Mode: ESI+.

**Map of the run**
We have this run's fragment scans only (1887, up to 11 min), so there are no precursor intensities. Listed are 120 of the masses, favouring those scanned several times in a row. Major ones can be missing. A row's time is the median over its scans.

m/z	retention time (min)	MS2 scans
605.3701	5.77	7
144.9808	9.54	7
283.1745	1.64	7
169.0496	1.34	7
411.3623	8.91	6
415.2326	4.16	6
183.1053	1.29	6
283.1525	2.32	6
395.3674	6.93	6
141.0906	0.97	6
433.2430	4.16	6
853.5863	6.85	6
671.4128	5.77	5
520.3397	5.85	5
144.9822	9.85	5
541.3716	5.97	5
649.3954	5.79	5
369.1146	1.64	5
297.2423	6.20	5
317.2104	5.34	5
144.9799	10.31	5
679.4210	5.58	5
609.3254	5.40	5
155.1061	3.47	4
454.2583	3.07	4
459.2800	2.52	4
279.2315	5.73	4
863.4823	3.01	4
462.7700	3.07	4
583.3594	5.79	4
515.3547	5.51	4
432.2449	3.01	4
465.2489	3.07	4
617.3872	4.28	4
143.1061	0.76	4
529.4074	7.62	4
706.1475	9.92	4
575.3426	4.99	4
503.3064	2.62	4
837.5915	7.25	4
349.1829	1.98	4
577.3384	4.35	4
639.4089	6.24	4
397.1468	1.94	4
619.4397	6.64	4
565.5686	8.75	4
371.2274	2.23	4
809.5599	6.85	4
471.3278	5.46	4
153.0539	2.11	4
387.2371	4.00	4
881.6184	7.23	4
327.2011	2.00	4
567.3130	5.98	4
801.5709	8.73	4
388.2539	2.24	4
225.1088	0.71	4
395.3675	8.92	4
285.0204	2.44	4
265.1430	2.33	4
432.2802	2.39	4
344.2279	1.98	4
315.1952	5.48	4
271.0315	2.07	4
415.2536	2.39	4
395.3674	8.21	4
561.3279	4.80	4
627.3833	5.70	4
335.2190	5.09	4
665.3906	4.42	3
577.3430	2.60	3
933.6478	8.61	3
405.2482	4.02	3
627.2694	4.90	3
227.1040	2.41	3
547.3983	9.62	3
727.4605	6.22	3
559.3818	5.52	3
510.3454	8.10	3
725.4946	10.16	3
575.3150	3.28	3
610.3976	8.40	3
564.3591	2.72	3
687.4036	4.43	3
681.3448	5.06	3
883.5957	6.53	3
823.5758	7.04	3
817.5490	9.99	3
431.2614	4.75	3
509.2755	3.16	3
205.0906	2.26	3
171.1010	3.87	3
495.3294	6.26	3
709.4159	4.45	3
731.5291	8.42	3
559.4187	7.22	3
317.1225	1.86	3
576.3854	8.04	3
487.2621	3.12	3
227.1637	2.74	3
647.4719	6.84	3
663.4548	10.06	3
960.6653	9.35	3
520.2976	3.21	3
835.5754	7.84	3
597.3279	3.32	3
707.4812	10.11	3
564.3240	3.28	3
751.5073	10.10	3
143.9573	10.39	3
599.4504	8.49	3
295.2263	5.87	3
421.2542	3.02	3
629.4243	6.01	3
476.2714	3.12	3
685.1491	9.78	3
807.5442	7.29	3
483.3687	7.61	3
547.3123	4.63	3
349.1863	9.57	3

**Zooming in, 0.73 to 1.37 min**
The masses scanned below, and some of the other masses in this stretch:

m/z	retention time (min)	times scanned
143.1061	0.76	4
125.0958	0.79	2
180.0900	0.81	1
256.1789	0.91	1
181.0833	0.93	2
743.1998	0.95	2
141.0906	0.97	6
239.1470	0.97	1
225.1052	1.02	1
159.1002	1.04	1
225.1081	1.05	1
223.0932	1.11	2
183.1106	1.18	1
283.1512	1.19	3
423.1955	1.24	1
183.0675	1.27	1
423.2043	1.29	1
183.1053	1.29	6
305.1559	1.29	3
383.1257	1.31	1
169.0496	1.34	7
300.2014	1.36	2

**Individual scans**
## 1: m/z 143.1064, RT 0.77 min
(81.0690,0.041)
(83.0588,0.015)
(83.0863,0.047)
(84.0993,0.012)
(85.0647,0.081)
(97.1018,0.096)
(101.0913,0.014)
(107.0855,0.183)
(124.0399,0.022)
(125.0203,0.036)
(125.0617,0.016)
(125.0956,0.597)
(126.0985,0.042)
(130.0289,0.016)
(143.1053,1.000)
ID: C8H15O2+; most likely C8H14O2 as [M+H]+. No structure assigned. This scan alone may not settle the call.
Peak formulas, by exact mass:
- 81.0690: C6H9+ loss of C2H6O2
- 85.0647: C5H9O+ loss of C3H6O
- 107.0855: C8H11+ loss of 2 H2O
- 125.0956: C8H13O+ loss of H2O
- 143.1053: precursor
Possible structures for C8H14O2 [M+H]+ (probability):
- CCCC1CCCC(=O)O1 (0.28)
- gamma-Octanolactone, CCCCC1CCC(=O)O1 (0.09)
- 4-butyloxolan-2-one, CCCCC1COC(=O)C1 (0.06)
- not listed (0.57)

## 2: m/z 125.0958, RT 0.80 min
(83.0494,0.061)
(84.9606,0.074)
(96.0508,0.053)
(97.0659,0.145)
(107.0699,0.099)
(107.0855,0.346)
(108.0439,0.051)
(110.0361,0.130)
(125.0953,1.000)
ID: Composition C8H13O+; not identified further. This scan alone may not settle the call.

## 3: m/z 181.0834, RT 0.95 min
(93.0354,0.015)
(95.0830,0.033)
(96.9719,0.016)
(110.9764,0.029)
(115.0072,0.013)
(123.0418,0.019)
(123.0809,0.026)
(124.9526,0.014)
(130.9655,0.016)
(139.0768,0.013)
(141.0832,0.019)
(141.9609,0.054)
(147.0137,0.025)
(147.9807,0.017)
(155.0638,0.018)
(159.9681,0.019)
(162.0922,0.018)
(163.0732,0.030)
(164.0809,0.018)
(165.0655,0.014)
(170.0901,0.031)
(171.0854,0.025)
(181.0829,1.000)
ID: Ion formula probably C8H14NaO3+. This scan alone may not settle the call.

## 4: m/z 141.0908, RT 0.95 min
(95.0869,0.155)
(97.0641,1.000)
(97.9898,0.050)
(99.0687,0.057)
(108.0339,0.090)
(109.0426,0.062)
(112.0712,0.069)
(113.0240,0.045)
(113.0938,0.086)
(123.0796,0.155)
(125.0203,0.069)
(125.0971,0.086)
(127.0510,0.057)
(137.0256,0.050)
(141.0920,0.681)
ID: Mass differences fit H2O to 123.0796. Tentative formulas, best first: C8H13O2+, score 0.70. Under C8H13O2+: fragments: 123.0796 C8H11O+, 97.0641 C6H9O+. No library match.

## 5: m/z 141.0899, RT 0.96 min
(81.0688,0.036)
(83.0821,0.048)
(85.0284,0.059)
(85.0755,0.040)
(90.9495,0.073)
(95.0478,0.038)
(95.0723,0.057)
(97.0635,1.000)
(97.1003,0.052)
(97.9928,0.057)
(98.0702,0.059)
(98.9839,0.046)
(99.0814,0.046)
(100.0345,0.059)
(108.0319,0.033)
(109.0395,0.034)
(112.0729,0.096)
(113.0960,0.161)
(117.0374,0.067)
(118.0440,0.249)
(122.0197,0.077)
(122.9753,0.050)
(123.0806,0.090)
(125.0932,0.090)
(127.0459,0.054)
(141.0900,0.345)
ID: Small ions: 123.0806 C8H11O+, 113.0960 C7H13O+, 98.0702 C4H8N3+, 97.1003 C7H13+, 85.0284 C4H5O2+. Formula: undetermined. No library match.

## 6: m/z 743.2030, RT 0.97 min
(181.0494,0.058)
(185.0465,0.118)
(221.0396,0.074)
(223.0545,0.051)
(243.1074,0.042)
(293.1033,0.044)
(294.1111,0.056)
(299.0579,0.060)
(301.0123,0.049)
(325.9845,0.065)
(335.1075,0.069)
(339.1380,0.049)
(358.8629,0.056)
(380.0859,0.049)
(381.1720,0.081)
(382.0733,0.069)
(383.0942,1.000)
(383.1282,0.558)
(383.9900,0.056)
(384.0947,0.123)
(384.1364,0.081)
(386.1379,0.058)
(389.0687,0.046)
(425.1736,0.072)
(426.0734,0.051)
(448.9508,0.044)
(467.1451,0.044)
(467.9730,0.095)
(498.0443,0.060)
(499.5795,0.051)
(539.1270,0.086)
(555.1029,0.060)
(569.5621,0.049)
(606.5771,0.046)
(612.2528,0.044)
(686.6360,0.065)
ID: Ion formula probably C30H40NaO20+. This scan alone may not settle the call.
Peak formulas, by exact mass:
- 181.0494: C9H9O4+
- 243.1074: C8H19O8+
- 299.0579: C7H16NaO11+
- 335.1075: C15H20NaO7+
- 339.1380: C24H19O2+
- 381.1720: C14H30NaO10+
- 383.1282: C16H24NaO9+
- 425.1736: C28H25O4+

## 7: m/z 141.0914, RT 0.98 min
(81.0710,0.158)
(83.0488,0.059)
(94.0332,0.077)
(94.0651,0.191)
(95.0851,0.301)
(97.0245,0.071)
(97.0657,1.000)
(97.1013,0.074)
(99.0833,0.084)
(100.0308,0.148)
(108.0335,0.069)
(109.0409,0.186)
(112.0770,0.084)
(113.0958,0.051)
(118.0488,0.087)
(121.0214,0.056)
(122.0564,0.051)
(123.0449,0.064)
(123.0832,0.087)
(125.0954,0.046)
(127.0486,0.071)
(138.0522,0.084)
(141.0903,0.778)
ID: Ion formula probably C8H13O2+.

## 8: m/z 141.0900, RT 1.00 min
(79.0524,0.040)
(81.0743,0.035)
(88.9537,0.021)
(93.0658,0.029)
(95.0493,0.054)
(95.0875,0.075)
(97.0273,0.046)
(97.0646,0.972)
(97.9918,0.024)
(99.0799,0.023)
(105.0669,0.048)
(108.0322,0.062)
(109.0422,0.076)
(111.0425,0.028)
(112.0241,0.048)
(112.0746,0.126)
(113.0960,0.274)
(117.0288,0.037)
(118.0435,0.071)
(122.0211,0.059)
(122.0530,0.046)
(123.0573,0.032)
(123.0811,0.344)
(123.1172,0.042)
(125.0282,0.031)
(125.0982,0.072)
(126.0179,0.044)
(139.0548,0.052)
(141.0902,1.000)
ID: Small ions: 113.0960 C7H13O+, 97.0646 C6H9O+, 95.0493 C6H7O+. Formula: undetermined. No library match.

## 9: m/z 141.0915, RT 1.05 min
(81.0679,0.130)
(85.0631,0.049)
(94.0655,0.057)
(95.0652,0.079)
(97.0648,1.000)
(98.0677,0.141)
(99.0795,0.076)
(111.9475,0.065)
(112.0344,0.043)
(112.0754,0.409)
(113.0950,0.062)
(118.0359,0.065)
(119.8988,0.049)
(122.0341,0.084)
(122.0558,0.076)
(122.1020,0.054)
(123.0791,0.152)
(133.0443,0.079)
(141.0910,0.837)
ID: Composition C8H13O2+; not identified further. This scan alone may not settle the call.
Peak formulas, by exact mass:
- 97.0648: C6H9O+ loss of C2H4O
- 99.0795: C6H11O+ loss of C2H2O
- 113.0950: C7H13O+ loss of CO
- 123.0791: C8H11O+ loss of H2O
- 141.0910: precursor

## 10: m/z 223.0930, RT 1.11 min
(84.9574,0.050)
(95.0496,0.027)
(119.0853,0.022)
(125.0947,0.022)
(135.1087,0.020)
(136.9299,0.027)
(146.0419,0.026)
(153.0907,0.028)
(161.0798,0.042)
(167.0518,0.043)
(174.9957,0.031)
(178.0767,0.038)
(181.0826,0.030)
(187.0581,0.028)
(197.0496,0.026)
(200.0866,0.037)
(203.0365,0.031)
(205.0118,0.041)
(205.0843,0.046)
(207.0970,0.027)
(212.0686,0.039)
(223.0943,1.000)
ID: Ion formula probably C10H16NaO4+. This scan alone may not settle the call.

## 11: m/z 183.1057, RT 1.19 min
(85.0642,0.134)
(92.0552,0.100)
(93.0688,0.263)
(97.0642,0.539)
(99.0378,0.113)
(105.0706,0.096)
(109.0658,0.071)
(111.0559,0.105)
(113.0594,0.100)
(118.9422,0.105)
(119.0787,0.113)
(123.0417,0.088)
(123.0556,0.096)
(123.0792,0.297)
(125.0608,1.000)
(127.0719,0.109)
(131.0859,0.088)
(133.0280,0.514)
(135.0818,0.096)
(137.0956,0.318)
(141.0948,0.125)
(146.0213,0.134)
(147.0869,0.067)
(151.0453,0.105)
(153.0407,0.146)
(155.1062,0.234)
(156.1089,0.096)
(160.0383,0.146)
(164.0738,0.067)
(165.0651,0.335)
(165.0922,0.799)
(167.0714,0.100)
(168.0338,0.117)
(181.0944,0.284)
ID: Mass differences fit C2H2O to 141.0948. Formula: undetermined. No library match.

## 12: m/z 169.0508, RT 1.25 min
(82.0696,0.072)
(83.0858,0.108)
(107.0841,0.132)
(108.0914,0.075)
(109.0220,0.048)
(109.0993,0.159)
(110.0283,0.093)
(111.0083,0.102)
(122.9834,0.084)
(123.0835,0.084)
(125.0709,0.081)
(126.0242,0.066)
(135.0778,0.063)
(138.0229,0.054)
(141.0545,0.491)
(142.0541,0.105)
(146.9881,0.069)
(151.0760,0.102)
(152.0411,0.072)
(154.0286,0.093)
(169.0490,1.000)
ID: Mass differences fit CO to 141.0545. Small ions: 141.0545 C7H9O3+. Formula: undetermined. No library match.

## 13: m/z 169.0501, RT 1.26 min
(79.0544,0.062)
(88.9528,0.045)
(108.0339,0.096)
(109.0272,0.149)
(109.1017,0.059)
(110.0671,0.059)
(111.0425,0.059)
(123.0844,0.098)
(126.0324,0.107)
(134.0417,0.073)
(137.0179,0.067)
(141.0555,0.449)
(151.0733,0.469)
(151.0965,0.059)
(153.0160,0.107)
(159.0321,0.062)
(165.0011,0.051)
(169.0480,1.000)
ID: Composition C8H9O4+; not identified further. This scan alone may not settle the call.

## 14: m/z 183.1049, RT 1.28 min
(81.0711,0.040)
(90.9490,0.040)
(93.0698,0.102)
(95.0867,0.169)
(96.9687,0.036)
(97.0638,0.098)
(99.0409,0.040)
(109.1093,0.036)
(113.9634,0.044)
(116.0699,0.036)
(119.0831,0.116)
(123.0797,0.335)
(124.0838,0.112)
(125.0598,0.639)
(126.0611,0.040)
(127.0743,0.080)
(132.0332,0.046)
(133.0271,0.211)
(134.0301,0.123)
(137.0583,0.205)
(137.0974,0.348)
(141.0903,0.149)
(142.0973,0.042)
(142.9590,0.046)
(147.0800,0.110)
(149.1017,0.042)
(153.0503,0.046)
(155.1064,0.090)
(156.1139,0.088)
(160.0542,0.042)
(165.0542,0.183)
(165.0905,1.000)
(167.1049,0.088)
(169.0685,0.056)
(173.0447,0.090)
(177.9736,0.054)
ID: Formula: undetermined. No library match.

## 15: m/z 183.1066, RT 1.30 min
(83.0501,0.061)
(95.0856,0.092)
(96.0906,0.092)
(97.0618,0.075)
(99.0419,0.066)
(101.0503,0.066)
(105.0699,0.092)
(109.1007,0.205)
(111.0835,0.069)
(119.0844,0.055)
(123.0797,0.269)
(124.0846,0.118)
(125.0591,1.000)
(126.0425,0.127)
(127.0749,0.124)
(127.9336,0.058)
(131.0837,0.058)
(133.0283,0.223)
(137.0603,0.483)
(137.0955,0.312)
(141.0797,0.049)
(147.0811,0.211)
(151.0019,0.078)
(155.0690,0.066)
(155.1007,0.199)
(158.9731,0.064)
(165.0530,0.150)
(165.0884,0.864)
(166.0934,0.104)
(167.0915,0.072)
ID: Small ions: 109.1007 C8H13+. Formula: undetermined. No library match.

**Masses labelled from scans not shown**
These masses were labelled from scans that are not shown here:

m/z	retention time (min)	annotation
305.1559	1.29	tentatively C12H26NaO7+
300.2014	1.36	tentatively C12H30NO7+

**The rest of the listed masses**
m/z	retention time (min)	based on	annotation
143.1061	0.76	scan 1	probably C8H14O2 [M+H]+
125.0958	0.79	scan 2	probably C8H13O+
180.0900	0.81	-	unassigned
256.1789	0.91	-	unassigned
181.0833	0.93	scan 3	tentatively C8H14NaO3+
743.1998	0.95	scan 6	tentatively C30H40NaO20+
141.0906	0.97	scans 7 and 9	tentatively C8H13O2+
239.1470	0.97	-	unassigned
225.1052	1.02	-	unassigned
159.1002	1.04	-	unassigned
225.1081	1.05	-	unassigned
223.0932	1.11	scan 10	tentatively C10H16NaO4+
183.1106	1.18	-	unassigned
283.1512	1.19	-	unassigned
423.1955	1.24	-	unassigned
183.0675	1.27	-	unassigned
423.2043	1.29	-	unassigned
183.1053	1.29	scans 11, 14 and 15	unassigned
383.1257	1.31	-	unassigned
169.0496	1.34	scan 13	probably C8H9O4+